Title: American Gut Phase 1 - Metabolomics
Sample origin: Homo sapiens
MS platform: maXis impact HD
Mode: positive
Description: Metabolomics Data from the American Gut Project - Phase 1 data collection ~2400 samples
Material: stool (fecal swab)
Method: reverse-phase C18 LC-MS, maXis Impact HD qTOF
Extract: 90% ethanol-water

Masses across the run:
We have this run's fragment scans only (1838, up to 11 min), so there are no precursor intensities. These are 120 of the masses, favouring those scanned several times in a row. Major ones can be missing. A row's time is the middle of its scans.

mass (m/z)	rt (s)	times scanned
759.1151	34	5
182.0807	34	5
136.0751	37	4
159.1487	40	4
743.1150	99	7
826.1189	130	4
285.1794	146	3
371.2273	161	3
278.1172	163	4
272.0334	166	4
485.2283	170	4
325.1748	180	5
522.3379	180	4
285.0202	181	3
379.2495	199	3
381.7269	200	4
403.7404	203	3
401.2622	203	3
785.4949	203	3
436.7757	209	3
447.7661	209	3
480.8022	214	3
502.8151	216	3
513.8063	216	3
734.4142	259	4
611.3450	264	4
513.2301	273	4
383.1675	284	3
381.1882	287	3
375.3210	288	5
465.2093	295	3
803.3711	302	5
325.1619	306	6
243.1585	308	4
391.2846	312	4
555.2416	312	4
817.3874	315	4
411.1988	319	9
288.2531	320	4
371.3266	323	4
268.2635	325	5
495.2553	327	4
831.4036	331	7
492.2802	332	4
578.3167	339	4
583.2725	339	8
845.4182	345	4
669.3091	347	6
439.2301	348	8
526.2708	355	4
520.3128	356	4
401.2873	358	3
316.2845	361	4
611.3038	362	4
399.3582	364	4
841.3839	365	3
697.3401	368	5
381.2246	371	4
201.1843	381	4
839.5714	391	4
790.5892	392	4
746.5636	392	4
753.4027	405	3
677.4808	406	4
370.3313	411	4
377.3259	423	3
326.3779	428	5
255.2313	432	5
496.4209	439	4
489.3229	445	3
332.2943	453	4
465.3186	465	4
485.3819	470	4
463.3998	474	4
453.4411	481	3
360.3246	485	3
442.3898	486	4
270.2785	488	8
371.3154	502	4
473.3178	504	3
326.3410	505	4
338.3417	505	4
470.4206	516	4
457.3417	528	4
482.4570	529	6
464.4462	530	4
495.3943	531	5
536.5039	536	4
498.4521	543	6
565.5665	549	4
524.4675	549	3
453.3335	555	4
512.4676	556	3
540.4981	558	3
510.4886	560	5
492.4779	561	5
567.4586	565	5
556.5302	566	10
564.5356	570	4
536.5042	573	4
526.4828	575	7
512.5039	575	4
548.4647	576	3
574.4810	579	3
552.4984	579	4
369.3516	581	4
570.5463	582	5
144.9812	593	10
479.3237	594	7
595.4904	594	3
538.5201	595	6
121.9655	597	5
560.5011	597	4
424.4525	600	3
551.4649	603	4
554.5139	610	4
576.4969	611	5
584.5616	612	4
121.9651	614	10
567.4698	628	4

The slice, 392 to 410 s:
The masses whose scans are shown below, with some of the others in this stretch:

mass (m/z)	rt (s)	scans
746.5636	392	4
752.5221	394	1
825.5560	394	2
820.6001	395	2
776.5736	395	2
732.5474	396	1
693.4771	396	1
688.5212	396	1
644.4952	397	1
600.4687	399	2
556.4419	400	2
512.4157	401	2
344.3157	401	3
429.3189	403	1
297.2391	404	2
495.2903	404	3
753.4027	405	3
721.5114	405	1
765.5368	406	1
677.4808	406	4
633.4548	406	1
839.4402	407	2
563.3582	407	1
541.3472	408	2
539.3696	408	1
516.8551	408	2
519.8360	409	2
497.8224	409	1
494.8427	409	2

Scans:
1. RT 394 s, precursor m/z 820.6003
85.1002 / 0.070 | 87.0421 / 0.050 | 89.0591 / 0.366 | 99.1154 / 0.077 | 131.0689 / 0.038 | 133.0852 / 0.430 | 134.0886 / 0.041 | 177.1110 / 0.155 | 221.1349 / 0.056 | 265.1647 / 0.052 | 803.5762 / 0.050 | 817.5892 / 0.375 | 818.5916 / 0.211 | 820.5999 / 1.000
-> Ion C40H86NO15+, likely [M+NH4]+ of C40H82O15; structure open.
Structure candidates for C40H82O15 [M+NH4]+, most likely first: 38% CCCCCCCCCCCCOCCOCCOCCOCCOCCOCCOCCOCCOCCOCCOCCOCCOCCOCCO | 62% other
Annotated peaks: 85.1002 = C6H13+ | 89.0591 = C4H9O2+ | 99.1154 = C7H15+ | 131.0689 = C6H11O3+ | 133.0852 = C6H13O3+ | 177.1110 = C8H17O4+ | 265.1647 = C15H23NO3+• | 820.5999 = precursor

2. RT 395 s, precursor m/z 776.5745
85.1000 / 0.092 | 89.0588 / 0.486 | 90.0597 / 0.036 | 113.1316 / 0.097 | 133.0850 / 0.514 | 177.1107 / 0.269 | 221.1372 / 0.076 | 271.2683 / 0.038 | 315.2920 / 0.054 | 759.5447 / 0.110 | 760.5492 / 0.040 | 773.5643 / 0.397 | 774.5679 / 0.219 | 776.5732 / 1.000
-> Ion C38H82NO14+, likely [M+NH4]+ of C38H78O14; structure open.
Structure candidates for C38H78O14 [M+NH4]+, most likely first: 43% CCCCCCCCCCCCOCCOCCOCCOCCOCCOCCOCCOCCOCCOCCOCCOCCOCCO | 57% other
Annotated peaks: 85.1000 = C6H13+ | 89.0588 = C4H9O2+ | 113.1316 = C8H17+ | 133.0850 = C6H13O3+ | 177.1107 = C8H17O4+ | 221.1372 = C10H21O5+ | 315.2920 = C22H37N+• | 759.5447 = C38H79O14+ (loss of NH3) | 776.5732 = precursor

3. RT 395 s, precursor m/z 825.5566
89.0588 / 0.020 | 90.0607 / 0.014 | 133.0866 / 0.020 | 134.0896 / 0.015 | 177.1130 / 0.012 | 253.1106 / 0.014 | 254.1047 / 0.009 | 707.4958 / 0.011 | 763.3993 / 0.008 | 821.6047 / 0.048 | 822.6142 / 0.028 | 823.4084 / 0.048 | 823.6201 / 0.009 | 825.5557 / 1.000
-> Appears at about the same time as scan 1, and the two masses fit one molecule, C40H82O15, as [M+NH4]+ there and [M+Na]+ here. Going by this scan only: By mass alone: 89.0588 C4H9O2+.

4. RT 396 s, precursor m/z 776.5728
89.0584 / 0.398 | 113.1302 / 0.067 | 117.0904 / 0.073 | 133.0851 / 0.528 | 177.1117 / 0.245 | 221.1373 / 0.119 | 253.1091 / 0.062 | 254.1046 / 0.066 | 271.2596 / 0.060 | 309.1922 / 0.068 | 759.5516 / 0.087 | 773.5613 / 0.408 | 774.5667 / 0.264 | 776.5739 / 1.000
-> By mass alone: 89.0584 C4H9O2+.

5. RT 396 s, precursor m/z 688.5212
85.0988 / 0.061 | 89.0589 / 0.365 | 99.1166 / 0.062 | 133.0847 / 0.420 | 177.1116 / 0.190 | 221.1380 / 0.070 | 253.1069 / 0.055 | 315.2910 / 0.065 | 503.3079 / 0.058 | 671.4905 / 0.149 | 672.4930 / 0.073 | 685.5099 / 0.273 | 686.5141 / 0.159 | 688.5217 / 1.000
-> Mass differences fit NH3 to 671.4905. By mass alone: 99.1166 C7H15+, 89.0589 C4H9O2+.

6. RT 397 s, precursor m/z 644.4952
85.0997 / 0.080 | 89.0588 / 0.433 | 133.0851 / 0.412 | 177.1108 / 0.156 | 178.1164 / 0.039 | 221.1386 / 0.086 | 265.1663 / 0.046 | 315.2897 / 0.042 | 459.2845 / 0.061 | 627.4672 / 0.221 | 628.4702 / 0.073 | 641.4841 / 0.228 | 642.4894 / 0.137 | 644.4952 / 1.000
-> Mass differences fit NH3 to 627.4672. By mass alone: 89.0588 C4H9O2+.

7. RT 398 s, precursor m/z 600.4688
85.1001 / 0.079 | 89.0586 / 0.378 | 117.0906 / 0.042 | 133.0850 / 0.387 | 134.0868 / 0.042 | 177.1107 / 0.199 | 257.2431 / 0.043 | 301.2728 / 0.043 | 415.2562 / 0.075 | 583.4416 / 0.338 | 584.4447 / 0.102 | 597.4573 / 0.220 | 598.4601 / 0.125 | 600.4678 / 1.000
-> Likely Polidocanol, CCCCCCCCCCCCOCCOCCOCCOCCOCCOCCOCCOCCOCCO or a close isomer (C30H62O10, [M+NH4]+).
Structure candidates for C30H62O10 [M+NH4]+, most likely first: 38% Polidocanol, CCCCCCCCCCCCOCCOCCOCCOCCOCCOCCOCCOCCOCCO | 62% other
Annotated peaks: 85.1001 = C6H13+ | 89.0586 = C4H9O2+ | 117.0906 = C6H13O2+ | 133.0850 = C6H13O3+ | 177.1107 = C8H17O4+ | 301.2728 = C18H37O3+ | 583.4416 = C30H63O10+ (loss of NH3) | 600.4678 = precursor

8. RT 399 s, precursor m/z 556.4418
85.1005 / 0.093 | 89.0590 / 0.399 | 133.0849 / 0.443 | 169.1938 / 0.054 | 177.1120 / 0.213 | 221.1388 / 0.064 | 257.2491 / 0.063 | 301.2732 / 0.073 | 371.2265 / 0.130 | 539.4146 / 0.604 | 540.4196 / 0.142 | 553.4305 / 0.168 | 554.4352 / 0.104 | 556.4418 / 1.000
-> [M+NH4]+ of C28H58O9; a weak lead is Octaethylene glycol monododecyl ether, CCCCCCCCCCCCOCCOCCOCCOCCOCCOCCOCCOCCO or something close to it.
Annotated peaks: 85.1005 = C6H13+ | 89.0590 = C4H9O2+ | 133.0849 = C6H13O3+ | 169.1938 = C12H25+ | 177.1120 = C8H17O4+ | 221.1388 = C13H19NO2+• | 301.2732 = C18H37O3+ | 371.2265 = C16H35O9+ | 539.4146 = C28H59O9+ (loss of NH3)

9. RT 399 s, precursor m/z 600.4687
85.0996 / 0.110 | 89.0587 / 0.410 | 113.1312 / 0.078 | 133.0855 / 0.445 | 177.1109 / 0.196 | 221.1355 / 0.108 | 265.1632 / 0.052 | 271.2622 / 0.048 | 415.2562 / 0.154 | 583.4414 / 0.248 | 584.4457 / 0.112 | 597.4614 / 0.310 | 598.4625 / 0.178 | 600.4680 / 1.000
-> Likely Polidocanol, CCCCCCCCCCCCOCCOCCOCCOCCOCCOCCOCCOCCOCCO or a close isomer (C30H62O10, [M+NH4]+).
Structure candidates for C30H62O10 [M+NH4]+, most likely first: 37% Polidocanol, CCCCCCCCCCCCOCCOCCOCCOCCOCCOCCOCCOCCOCCO | 63% other
Annotated peaks: 89.0587 = C4H9O2+ | 113.1312 = C8H17+ | 133.0855 = C6H13O3+ | 177.1109 = C8H17O4+ | 265.1632 = C12H25O6+ | 271.2622 = C17H35O2+ | 583.4414 = C30H63O10+ (loss of NH3)

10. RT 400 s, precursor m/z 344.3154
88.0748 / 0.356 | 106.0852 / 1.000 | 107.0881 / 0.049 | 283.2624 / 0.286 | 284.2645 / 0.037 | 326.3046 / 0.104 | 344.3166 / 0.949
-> Level 3: related to the [M+H]+ ion of Lauryl diethanolamide, CCCCCCCCCCCC(=O)N(CCO)CCO, with +C4H8 (+56.0626 Da). Formula C20H41NO3, [M+H]+. Suggests C4H8 more (longer chain). The scaffold is a hypothesis.
Annotated peaks: 88.0748 = C4H10NO+ | 106.0852 = C4H12NO2+ | 283.2624 = C18H35O2+ (loss of C2H7NO) | 326.3046 = C20H40NO2+ (loss of H2O) | 344.3166 = precursor

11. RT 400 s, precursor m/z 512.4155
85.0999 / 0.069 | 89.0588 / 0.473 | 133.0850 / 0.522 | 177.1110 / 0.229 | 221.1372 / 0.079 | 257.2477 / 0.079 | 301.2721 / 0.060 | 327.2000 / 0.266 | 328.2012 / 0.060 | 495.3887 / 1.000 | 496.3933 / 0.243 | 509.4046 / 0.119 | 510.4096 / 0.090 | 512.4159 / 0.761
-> [M+NH4]+ of C26H54O8; a weak lead is Dodecylheptaglycol, CCCCCCCCCCCCOCCOCCOCCOCCOCCOCCOCCO or something close to it. Likely class: Organooxygen compounds.
Annotated peaks: 85.0999 = C6H13+ | 89.0588 = C4H9O2+ | 133.0850 = C6H13O3+ | 177.1110 = C8H17O4+ | 221.1372 = C10H21O5+ | 327.2000 = C14H31O8+ | 495.3887 = C26H55O8+ (loss of NH3)

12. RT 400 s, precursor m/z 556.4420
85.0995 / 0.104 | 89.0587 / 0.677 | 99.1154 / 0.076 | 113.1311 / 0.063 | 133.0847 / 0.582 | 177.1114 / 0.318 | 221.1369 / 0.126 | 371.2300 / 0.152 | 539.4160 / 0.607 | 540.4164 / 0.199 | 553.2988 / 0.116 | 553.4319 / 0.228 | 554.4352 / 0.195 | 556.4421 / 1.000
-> Ion C28H62NO9+, likely [M+NH4]+ of C28H58O9; structure open. A better scan would help confirm this.
Structure candidates for C28H58O9 [M+NH4]+, most likely first: 38% Octaethylene glycol monododecyl ether, CCCCCCCCCCCCOCCOCCOCCOCCOCCOCCOCCOCCO | 3% CCCCCCCCCCOCCOCCOCCOCCOCCOCCOCCOCCOCC | 59% other
Annotated peaks: 89.0587 = C4H9O2+ | 99.1154 = C7H15+ | 113.1311 = C8H17+ | 133.0847 = C6H13O3+ | 177.1114 = C8H17O4+ | 221.1369 = C10H21O5+

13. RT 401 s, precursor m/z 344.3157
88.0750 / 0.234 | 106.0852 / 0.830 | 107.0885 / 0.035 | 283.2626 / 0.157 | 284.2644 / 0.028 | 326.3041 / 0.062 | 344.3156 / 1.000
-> Likely N,N-bis(2-hydroxyethyl)hexadecanamide, CCCCCCCCCCCCCCCC(=O)N(CCO)CCO or a close isomer (C20H41NO3, [M+H]+). Likely class: Fatty Acyls.
Annotated peaks: 88.0750 = C4H10NO+ | 106.0852 = C4H12NO2+ | 283.2626 = C18H35O2+ (loss of C2H7NO) | 326.3041 = C20H40NO2+ (loss of H2O) | 344.3156 = precursor

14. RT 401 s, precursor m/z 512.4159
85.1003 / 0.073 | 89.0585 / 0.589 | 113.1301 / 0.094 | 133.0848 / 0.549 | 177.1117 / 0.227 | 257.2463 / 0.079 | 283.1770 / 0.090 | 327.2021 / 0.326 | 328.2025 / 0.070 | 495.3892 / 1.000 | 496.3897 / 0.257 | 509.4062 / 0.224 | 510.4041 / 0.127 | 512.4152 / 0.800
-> Tentative composition C26H58NO8+. A better scan would help confirm this.
Structure candidates for C26H54O8 [M+NH4]+, most likely first: 27% Dodecylheptaglycol, CCCCCCCCCCCCOCCOCCOCCOCCOCCOCCOCCO | 73% other
Annotated peaks: 85.1003 = C6H13+ | 89.0585 = C4H9O2+ | 133.0848 = C6H13O3+ | 177.1117 = C8H17O4+ | 257.2463 = C16H33O2+ | 495.3892 = C26H55O8+ (loss of NH3) | 512.4152 = precursor

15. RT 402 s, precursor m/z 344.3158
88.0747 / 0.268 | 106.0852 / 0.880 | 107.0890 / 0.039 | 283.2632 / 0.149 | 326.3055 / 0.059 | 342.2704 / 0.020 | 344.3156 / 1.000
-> Likely N,N-bis(2-hydroxyethyl)hexadecanamide, CCCCCCCCCCCCCCCC(=O)N(CCO)CCO or a close isomer (C20H41NO3, [M+H]+). Likely class: Fatty Acyls.
Annotated peaks: 88.0747 = C4H10NO+ | 106.0852 = C4H12NO2+ | 283.2632 = C18H35O2+ (loss of C2H7NO) | 344.3156 = precursor

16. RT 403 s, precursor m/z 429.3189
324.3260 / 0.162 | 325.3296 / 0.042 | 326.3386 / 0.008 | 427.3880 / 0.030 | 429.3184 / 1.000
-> Tentative composition C24H45O6+. A better scan would help confirm this.

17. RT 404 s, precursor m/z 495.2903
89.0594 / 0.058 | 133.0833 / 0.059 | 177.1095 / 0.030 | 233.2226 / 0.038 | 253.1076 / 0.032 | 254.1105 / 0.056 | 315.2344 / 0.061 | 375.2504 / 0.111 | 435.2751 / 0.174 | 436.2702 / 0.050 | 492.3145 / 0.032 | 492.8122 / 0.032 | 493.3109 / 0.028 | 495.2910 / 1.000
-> Tentative composition C25H44NaO8+. A better scan would help confirm this.

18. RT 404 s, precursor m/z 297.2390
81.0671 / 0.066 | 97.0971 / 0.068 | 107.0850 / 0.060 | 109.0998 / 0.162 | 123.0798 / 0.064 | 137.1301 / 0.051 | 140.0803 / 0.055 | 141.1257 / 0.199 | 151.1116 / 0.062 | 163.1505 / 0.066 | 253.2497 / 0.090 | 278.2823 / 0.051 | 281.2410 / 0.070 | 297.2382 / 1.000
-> By mass alone: 140.0803 C6H10N3O+.

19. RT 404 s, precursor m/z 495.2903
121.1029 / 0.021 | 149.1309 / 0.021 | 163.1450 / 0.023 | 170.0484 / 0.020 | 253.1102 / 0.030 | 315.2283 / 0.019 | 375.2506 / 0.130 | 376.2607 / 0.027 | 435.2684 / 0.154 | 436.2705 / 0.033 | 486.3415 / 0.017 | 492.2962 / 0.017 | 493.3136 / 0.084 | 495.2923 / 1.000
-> Tentative composition C25H44NaO8+. A better scan would help confirm this.
Annotated peaks: 149.1309 = C11H17+ | 315.2283 = C19H32NaO2+ | 376.2607 = C23H36O4+• | 435.2684 = C23H40NaO6+ (loss of C2H4O2) | 495.2923 = precursor

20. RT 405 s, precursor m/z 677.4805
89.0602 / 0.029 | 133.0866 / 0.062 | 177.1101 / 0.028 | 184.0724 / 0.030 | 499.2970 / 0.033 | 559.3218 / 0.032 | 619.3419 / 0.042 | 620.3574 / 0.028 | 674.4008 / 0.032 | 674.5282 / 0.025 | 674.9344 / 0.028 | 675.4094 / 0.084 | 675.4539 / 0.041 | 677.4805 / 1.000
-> By mass alone: 89.0602 C4H9O2+.

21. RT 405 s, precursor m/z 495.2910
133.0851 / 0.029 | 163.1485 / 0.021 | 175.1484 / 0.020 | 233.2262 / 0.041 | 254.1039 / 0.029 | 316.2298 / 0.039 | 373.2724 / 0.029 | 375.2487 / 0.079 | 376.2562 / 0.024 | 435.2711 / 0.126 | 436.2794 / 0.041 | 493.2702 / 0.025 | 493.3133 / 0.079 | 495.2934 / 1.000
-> Tentative composition C25H44NaO8+.
Annotated peaks: 133.0851 = C6H13O3+ | 233.2262 = C17H29+ | 373.2724 = C24H37O3+ | 495.2934 = precursor

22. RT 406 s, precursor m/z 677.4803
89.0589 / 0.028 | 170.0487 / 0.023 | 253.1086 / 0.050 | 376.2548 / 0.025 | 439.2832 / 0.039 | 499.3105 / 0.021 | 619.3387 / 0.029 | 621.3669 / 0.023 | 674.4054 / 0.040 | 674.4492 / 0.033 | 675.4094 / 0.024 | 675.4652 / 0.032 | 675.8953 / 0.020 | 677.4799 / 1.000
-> By mass alone: 89.0589 C4H9O2+.

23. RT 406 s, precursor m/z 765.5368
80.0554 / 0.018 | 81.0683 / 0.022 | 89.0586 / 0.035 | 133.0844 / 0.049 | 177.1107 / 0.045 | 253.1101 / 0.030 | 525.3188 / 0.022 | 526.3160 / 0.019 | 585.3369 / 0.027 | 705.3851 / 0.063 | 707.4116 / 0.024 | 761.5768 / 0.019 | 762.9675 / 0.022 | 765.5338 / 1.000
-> By mass alone: 89.0586 C4H9O2+.

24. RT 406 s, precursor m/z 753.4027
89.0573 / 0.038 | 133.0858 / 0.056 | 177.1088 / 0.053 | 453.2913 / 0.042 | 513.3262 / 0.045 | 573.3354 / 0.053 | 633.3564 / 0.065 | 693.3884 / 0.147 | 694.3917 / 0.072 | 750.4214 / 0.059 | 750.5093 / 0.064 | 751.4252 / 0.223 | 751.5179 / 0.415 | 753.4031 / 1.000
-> Mass differences fit C6H12O6 to 573.3354. By mass alone: 133.0858 C6H13O3+.

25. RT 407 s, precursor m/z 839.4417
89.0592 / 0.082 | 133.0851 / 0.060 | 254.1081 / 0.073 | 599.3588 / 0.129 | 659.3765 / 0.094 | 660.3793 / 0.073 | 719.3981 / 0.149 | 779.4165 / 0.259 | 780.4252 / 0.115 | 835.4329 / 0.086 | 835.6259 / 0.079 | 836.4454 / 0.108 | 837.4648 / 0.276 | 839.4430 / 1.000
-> Mass differences fit C2H4O2 to 779.4165, C6H12O6 to 659.3765. By mass alone: 89.0592 C4H9O2+.

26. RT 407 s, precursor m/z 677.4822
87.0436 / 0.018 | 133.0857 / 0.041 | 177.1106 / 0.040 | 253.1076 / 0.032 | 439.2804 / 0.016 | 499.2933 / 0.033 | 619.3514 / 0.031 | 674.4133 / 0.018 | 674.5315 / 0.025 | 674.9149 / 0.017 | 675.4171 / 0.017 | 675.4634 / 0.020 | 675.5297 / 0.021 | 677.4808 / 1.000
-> By mass alone: 133.0857 C6H13O3+, 87.0436 C4H7O2+.

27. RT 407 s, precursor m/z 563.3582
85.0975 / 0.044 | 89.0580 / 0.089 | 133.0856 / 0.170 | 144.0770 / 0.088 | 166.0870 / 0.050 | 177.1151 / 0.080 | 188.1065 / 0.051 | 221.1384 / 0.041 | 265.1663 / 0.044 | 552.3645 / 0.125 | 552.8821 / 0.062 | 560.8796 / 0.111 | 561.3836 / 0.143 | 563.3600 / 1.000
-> By mass alone: 133.0856 C6H13O3+.

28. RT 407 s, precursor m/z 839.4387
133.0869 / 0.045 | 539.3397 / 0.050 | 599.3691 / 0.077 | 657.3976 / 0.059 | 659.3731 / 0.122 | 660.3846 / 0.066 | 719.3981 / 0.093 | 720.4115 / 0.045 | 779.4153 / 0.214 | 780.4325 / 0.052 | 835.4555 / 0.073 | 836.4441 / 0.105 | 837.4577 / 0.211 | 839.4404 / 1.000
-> Tentative composition C41H68NaO16+. A better scan would help confirm this.

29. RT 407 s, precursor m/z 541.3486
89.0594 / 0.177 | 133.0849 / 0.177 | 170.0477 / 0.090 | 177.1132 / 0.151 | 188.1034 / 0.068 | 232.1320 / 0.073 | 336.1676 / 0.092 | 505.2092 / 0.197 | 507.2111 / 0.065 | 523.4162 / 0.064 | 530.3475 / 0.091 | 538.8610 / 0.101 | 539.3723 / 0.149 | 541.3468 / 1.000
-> By mass alone: 89.0594 C4H9O2+.

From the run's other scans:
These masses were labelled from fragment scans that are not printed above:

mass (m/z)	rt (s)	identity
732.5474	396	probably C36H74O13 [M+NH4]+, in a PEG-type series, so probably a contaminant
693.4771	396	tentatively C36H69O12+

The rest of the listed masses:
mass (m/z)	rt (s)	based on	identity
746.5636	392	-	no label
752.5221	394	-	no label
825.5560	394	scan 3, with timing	probably [M+Na]+ of the molecule that gives 820.6001 (C40H82O15), in a PEG-type series, so probably a contaminant
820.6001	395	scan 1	probably C40H82O15 [M+NH4]+, in a PEG-type series, so probably a contaminant
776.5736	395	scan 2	probably C38H78O14 [M+NH4]+, in a PEG-type series, so probably a contaminant
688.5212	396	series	probably a PEG-type polymer or detergent, one of a series 44.026 Da apart in neutral mass
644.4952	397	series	probably a PEG-type polymer or detergent, one of a series 44.026 Da apart in neutral mass
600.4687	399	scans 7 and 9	likely Polidocanol or an isomer, C30H62O10 [M+NH4]+, usually a lab contaminant
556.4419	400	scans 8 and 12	tentatively Octaethylene glycol monododecyl ether or an isomer, C28H58O9 [M+NH4]+, usually a lab contaminant
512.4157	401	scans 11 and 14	tentatively Dodecylheptaglycol or an isomer, C26H54O8 [M+NH4]+, usually a lab contaminant
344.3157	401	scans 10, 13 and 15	likely N,N-bis(2-hydroxyethyl)hexadecanamide or an isomer, C20H41NO3 [M+H]+, usually a lab contaminant
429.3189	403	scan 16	tentatively C24H45O6+
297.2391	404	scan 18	no label
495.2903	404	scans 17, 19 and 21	tentatively C25H44NaO8+
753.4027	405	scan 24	no label
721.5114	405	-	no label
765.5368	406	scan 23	no label
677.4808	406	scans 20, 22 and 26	no label
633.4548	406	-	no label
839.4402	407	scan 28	tentatively C41H68NaO16+
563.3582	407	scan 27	no label
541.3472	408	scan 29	no label
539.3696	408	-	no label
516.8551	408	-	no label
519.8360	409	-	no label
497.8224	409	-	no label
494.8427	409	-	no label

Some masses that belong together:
- At 395 s, 2 masses probably come from one molecule, C40H82O15, in a PEG-type series, so probably a contaminant: 820.6001 [M+NH4]+ and 825.5560 [M+Na]+.